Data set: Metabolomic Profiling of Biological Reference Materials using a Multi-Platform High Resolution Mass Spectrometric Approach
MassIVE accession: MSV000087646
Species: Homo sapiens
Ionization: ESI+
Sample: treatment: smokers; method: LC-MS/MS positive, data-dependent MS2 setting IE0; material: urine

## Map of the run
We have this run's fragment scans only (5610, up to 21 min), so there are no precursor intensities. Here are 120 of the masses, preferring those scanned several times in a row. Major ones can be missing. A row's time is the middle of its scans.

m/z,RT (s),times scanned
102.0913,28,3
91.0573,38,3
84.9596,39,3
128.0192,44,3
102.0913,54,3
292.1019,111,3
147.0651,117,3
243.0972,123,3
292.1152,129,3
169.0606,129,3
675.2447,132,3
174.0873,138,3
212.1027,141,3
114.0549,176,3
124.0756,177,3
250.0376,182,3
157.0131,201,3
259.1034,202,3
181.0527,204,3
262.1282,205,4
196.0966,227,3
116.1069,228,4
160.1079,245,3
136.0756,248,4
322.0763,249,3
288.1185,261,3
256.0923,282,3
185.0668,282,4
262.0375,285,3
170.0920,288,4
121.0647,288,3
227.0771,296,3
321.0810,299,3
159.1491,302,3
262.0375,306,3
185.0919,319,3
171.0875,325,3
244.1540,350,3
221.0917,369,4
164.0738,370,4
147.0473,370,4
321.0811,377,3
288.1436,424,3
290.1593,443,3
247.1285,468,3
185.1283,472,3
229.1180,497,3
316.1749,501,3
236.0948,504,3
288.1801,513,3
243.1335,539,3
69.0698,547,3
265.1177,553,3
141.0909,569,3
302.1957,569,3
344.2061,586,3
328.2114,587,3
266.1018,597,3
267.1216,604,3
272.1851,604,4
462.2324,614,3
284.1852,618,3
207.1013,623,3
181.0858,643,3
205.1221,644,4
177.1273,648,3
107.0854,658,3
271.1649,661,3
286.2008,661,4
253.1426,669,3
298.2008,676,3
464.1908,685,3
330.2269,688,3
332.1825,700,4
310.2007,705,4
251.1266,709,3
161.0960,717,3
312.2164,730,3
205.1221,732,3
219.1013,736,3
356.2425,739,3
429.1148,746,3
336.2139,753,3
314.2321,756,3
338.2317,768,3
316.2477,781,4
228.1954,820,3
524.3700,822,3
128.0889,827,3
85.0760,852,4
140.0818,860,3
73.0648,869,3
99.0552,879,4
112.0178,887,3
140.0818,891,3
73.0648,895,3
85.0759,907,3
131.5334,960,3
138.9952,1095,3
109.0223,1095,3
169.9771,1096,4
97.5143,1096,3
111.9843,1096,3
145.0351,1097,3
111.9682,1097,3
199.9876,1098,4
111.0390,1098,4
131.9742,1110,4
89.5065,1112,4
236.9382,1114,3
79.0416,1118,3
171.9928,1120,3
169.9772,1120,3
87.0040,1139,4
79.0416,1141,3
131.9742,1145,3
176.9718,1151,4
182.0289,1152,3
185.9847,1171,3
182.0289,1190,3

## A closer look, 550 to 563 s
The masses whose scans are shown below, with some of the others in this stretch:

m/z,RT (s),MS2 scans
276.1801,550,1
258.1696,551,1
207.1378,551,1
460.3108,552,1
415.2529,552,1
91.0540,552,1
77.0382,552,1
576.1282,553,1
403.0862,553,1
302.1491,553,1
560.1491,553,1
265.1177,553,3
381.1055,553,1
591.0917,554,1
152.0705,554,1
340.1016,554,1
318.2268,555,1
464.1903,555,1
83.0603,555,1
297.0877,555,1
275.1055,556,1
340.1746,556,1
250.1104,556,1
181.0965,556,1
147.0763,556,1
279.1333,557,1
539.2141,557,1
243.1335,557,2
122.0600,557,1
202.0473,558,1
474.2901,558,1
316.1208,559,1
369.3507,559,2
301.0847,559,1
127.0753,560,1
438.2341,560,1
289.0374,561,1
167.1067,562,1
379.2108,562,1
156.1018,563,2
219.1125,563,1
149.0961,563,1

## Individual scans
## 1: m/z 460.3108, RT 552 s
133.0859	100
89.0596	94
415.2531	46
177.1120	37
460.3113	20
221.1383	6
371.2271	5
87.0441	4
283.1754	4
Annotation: [M+NH4]+ of C20H42O10; best candidate, uncertain: PEG-10EO, CCOCCOCCOCCOCCOCCOCCOCCOCCOCCO. Estimated probability 0.55.
Annotated peaks: 460.3113 precursor | 415.2531 C18H39O10+ loss of C2H7N | 371.2271 C16H35O9+ loss of C4H11NO | 283.1754 C12H27O7+ | 221.1383 C10H21O5+ | 177.1120 C8H17O4+ | 133.0859 C6H13O3+ | 89.0596 C4H9O2+ | 87.0441 C4H7O2+
Possible structures for C20H42O10 [M+NH4]+ (probability): 0.55 PEG-10EO, CCOCCOCCOCCOCCOCCOCCOCCOCCOCCO | 0.45 none of these

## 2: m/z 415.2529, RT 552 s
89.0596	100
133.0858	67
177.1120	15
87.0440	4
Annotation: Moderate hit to Nonaethylene glycol, OCCOCCOCCOCCOCCOCCOCCOCCOCCO; C18H38O10 as [M+H]+. The formula is firmer than the structure.
Annotated peaks: 177.1120 C8H17O4+ | 133.0858 C6H13O3+ | 89.0596 C4H9O2+ | 87.0440 C4H7O2+

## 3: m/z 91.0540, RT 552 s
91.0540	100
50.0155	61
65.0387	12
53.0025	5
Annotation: Tentative composition C7H7+. This scan alone may not settle the call. Estimated probability 0.74.
Annotated peaks: 91.0540 precursor | 65.0387 C5H5+ loss of C2H2 | 50.0155 C4H2+•

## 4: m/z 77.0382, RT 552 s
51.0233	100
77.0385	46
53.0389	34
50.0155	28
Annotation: Tentative composition C6H5+. Estimated probability 0.67.
Annotated peaks: 77.0385 precursor | 51.0233 C4H3+ loss of C2H2 | 50.0155 C4H2+•
Possible structures for C6H6O [M+H-H2O]+ (probability): 0.39 Phenol, Oc1ccccc1 | 0.61 none of these

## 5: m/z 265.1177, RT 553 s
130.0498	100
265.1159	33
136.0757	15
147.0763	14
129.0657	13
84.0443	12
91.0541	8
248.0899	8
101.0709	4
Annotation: Level 2: Phenylacetylglutamine | C13H16N2O4 | [M+H]+ | c1ccccc1CC(O)=NC(CCC(=N)O)C(=O)O Stereochemistry is not determined.
Annotated peaks: 265.1159 precursor | 147.0763 C5H11N2O3+ | 136.0757 C8H10NO+ (piece *N=C(O)Cc1ccccc1) | 130.0498 C5H8NO3+ (piece *C(CCC(=N)O)C(=O)O) | 129.0657 C5H9N2O2+ | 101.0709 C4H9N2O+ | 91.0541 C7H7+ benzyl/tropylium | 84.0443 C4H6NO+

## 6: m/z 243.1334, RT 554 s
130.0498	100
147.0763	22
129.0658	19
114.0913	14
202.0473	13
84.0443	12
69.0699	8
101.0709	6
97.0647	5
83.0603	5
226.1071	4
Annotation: C11H19N2O4+; most likely C11H18N2O4 as [M+H]+. No structure assigned. Estimated probability 0.74.
Annotated peaks: 226.1071 C11H16NO4+ loss of NH3 | 147.0763 C5H11N2O3+ loss of C6H8O | 130.0498 C5H8NO3+ | 129.0658 C5H9N2O2+ | 114.0913 C6H12NO+ | 101.0709 C4H9N2O+ | 97.0647 C6H9O+ | 84.0443 C4H6NO+ | 83.0603 C4H7N2+ | 69.0699 C5H9+

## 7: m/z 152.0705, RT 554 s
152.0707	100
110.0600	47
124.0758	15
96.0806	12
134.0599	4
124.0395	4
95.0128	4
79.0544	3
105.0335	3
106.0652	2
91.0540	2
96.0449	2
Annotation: The ion is C8H10NO2+. Estimated probability 1.00.
Annotated peaks: 152.0707 precursor | 134.0599 C8H8NO+ loss of H2O | 124.0758 C7H10NO+ loss of CO | 124.0395 C6H6NO2+ loss of C2H4 | 110.0600 C6H8NO+ loss of C2H2O | 106.0652 C7H8N+ loss of CH2O2 | 105.0335 C7H5O+ loss of CH5NO | 96.0806 C6H10N+ loss of C2O2 | 96.0449 C5H6NO+ loss of C3H4O | 95.0128 C5H3O2+ loss of C3H7N | 91.0540 C7H7+ loss of CH3NO2 | 79.0544 C6H7+ loss of C2H3NO2

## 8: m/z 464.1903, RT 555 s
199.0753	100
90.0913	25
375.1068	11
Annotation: Formula candidates: C23H30NO9+ 0.70. Assuming C23H30NO9+: fragment formulas: 375.1068 C19H19O8+, 199.0753 C13H11O2+.

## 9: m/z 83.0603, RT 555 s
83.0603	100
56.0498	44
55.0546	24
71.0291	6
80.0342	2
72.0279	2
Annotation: C4H7N2+; most likely C4H6N2 as [M+H]+. No structure assigned. Estimated probability 0.94.
Annotated peaks: 83.0603 precursor | 56.0498 C3H6N+ loss of HCN
Possible structures for C4H6N2 [M+H]+ (probability): 0.29 Fomepizole, Cc1cn[nH]c1 | 0.06 4-methylimidazole, Cc1cnc[nH]1 | 0.65 none of these

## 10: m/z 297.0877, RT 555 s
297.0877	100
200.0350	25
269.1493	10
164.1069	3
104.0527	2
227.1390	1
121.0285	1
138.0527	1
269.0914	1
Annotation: Tentative composition C11H18N2NaO4S+. Estimated probability 0.74.
Annotated peaks: 297.0877 precursor | 200.0350 C6H11NNaO3S+ loss of C5H7NO | 164.1069 C10H14NO+ | 138.0527 C5H9NNaO2+ | 121.0285 C7H5O2+ | 104.0527 C4H10NS+

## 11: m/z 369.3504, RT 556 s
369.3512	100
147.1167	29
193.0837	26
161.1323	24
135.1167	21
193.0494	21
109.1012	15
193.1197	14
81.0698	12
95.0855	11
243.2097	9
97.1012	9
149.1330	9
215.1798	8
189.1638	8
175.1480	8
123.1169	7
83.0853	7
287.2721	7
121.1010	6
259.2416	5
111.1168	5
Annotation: The ion is C27H45+. Estimated probability 1.00.
Annotated peaks: 369.3512 precursor | 259.2416 C19H31+ | 243.2097 C18H27+ | 215.1798 C16H23+ | 189.1638 C14H21+ | 175.1480 C13H19+ | 161.1323 C12H17+ | 149.1330 C11H17+ | 147.1167 C11H15+ | 135.1167 C10H15+ | 123.1169 C9H15+ | 121.1010 C9H13+ | 111.1168 C8H15+ | 109.1012 C8H13+ | 97.1012 C7H13+ | 95.0855 C7H11+ | 83.0853 C6H11+ | 81.0698 C6H9+
Possible structures (probability): 0.26 Cholesterol, CC(C)CCCC(C)C1CCC2C3CC=C4CC(O)CCC4(C)C3CCC12C as [M+H-H2O]+ | 0.11 5-beta-cholestan-3-beta,6-beta-diol, CC(C)CCCC(C)C1CCC2C3CC(O)C4CC(O)CCC4(C)C3CCC12C as [M+H-2H2O]+ | 0.07 CC(C)CCCC(C)C1CCC2C3CCC4CC(O)CC(O)C4(C)C3CCC12C as [M+H-2H2O]+ | 0.05 5alpha-Hydroxycholesterol, CC(C)CCCC(C)C1CCC2C3CCC4(O)CC(O)CCC4(C)C3CCC12C as [M+H-2H2O]+ | 0.03 5beta-cholestane-3alpha,7alpha-diol, CC(C)CCCC(C)C1CCC2C3C(O)CC4CC(O)CCC4(C)C3CCC12C as [M+H-2H2O]+ | 0.48 none of these

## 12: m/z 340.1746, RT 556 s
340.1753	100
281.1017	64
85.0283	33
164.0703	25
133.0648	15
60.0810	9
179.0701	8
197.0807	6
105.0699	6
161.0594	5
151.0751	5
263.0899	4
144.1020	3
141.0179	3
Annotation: Tentatively the lipid CAR 10:4;O2 (C17H25NO6, [M+H]+). Estimated probability 0.55.
Annotated peaks: 340.1753 precursor | 281.1017 C14H17O6+ loss of C3H9N | 197.0807 C10H13O4+ | 179.0701 C10H11O3+ | 164.0703 C9H10NO2+ | 161.0594 C10H9O2+ | 151.0751 C9H11O2+ | 144.1020 C7H14NO2+ | 141.0179 C6H5O4+ | 133.0648 C9H9O+ | 105.0699 C8H9+ | 85.0283 C4H5O2+ | 60.0810 C3H10N+

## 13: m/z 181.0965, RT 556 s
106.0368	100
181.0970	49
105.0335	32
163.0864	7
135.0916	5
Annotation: Tentative composition C9H13N2O2+. This scan alone may not settle the call.

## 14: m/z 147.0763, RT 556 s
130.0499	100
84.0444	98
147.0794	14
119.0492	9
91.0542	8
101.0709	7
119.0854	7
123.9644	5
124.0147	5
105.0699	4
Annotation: [M+H]+ of Glutamine (C5H10N2O3); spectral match. N=C(O)CCC(N)C(=O)O.
Annotated peaks: 130.0499 C5H8NO3+ loss of NH3 | 101.0709 C4H9N2O+ loss of CH2O2 | 84.0444 C4H6NO+ loss of CH5NO2

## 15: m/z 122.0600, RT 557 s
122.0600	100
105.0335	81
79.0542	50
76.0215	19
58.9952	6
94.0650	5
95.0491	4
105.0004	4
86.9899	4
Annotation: The ion is C7H8NO+. Estimated probability 1.00.
Annotated peaks: 122.0600 precursor | 105.0335 C7H5O+ loss of NH3 | 95.0491 C6H7O+ loss of HCN | 94.0650 C6H8N+ loss of CO | 79.0542 C6H7+ loss of HNCO

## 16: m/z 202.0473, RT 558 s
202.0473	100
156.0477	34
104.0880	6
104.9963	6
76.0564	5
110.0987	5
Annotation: The ion is C9H9NNaO3+. This ion alone may not settle the call.

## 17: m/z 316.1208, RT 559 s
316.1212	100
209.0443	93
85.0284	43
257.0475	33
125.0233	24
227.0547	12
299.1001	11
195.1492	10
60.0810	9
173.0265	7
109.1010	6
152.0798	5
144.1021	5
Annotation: C14H22NO5S+; most likely C14H22NO5S as [M]+. No structure assigned. Estimated probability 0.84.
Annotated peaks: 316.1212 precursor | 257.0475 C11H13O5S+ loss of C3H9N | 209.0443 C10H9O5+ | 173.0265 C7H9O3S+ | 144.1021 C7H14NO2+ | 125.0233 C6H5O3+ | 109.1010 C8H13+ | 85.0284 C4H5O2+ | 60.0810 C3H10N+
Possible structures for C14H22NO5S [M]+ (probability): 0.18 CSCc1ccc(C(=O)OC(CC(=O)O)C[N+](C)(C)C)o1 (in silico) | 0.82 none of these

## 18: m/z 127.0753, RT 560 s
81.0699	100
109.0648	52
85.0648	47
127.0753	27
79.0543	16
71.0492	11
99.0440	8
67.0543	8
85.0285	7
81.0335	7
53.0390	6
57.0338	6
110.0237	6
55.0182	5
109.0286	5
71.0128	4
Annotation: C7H11O2+; most likely C7H10O2 as [M+H]+. No structure assigned. Estimated probability 0.94.
Annotated peaks: 127.0753 precursor | 109.0648 C7H9O+ loss of H2O | 99.0440 C5H7O2+ loss of C2H4 | 85.0648 C5H9O+ loss of C2H2O | 85.0285 C4H5O2+ loss of C3H6 | 81.0699 C6H9+ loss of CH2O2 | 81.0335 C5H5O+ loss of C2H6O | 79.0543 C6H7+ loss of CH4O2 | 71.0492 C4H7O+ loss of C3H4O | 71.0128 C3H3O2+ loss of C4H8 | 67.0543 C5H7+ loss of C2H4O2 | 57.0338 C3H5O+ loss of C4H6O | 55.0182 C3H3O+ loss of C4H8O | 53.0390 C4H5+ loss of C3H6O2

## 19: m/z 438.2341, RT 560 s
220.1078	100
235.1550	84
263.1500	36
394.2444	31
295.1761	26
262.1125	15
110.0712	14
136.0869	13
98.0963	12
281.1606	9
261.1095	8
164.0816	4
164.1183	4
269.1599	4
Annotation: Neutral losses: CO2 to 394.2444, C8H13NO5 to 235.1550. Fragments with one fitting formula: 136.0869 C7H10N3+, 110.0712 C5H8N3+, 98.0963 C6H12N+. Formula candidates: C20H32N5O6+ 0.36.

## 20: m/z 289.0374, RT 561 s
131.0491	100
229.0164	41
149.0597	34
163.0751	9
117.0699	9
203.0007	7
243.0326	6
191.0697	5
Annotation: C11H13O7S+; most likely C11H12O7S as [M+H]+. No structure assigned. Estimated probability 0.76.
Annotated peaks: 243.0326 C10H11O5S+ loss of CH2O2 | 229.0164 C9H9O5S+ loss of C2H4O2 | 203.0007 C7H7O5S+ loss of C4H6O2 | 191.0697 C11H11O3+ loss of H2O4S | 163.0751 C10H11O2+ | 149.0597 C9H9O2+ | 131.0491 C9H7O+ | 117.0699 C9H9+
Possible structures (probability): 0.05 O=C1CCC(Cc2ccc(O)c(OS(=O)(=O)O)c2)O1 as [M+H]+ | 0.03 O=C1CCC(Cc2ccc(OS(=O)(=O)O)c(O)c2)O1 as [M+H]+ | 0.03 4-hydroxy-5-(4-hydroxy-3-sulfooxyphenyl)pentanoic acid, O=C(O)CCC(O)Cc1ccc(O)c(OS(=O)(=O)O)c1 as [M+H-H2O]+ | 0.89 none of these

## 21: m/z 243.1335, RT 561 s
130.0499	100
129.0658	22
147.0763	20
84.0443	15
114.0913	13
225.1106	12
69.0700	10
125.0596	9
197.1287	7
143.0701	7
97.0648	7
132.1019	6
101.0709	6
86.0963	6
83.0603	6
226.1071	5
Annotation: C11H19N2O4+; most likely C11H18N2O4 as [M+H]+. No structure assigned. Estimated probability 0.72.
Annotated peaks: 226.1071 C11H16NO4+ loss of NH3 | 197.1287 C10H17N2O2+ loss of CH2O2 | 147.0763 C5H11N2O3+ loss of C6H8O | 143.0701 C7H11O3+ | 132.1019 C6H14NO2+ | 130.0499 C5H8NO3+ | 129.0658 C5H9N2O2+ | 125.0596 C7H9O2+ | 114.0913 C6H12NO+ | 101.0709 C4H9N2O+ | 97.0648 C6H9O+ | 86.0963 C5H12N+ | 84.0443 C4H6NO+ | 83.0603 C4H7N2+ | 69.0700 C5H9+

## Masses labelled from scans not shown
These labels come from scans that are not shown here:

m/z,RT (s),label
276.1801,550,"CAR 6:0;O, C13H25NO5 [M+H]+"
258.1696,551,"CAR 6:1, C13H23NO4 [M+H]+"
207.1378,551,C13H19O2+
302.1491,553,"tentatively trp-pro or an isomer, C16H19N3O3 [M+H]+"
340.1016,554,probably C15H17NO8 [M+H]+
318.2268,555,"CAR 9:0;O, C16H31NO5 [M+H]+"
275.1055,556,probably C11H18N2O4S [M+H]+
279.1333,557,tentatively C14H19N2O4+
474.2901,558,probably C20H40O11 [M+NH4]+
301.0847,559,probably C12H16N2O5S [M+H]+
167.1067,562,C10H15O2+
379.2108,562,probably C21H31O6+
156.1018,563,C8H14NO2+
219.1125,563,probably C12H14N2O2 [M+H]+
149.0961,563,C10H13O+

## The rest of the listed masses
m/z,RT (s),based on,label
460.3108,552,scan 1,"tentatively PEG-10EO, C20H42O10 [M+NH4]+, usually a lab contaminant"
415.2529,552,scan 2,"tentatively Nonaethylene glycol or an isomer, C18H38O10 [M+H]+, usually a lab contaminant"
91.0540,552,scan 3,tentatively C7H7+
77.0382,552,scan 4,tentatively C6H5+
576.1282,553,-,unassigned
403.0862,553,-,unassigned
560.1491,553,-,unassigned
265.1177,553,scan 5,"putatively Phenylacetylglutamine, C13H16N2O4 [M+H]+"
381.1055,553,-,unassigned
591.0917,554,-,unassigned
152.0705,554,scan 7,C8H10NO2+
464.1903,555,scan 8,unassigned
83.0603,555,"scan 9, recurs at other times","probably C4H6N2 [M+H]+ (perhaps background, or a peak's tail)"
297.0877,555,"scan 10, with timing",probably [M+Na]+ of the molecule that gives 275.1055 (C11H18N2O4S)
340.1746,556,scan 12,"tentatively CAR 10:4;O2, C17H25NO6 [M+H]+"
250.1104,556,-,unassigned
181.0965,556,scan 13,tentatively C9H13N2O2+
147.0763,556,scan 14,"putatively Glutamine, C5H10N2O3 [M+H]+"
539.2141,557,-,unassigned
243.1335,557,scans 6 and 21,probably C11H18N2O4 [M+H]+
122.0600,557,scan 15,C7H8NO+
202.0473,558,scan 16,probably C9H9NNaO3+
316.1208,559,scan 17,probably C14H22NO5S [M]+
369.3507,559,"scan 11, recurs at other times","C27H45+ (perhaps background, or a peak's tail)"
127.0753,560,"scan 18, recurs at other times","probably C7H10O2 [M+H]+ (perhaps background, or a peak's tail)"
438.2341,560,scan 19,unassigned
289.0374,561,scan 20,probably C11H12O7S [M+H]+

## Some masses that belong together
- At 556 s, 2 masses probably come from one molecule, C11H18N2O4S: 275.1055 [M+H]+ and 297.0877 [M+Na]+.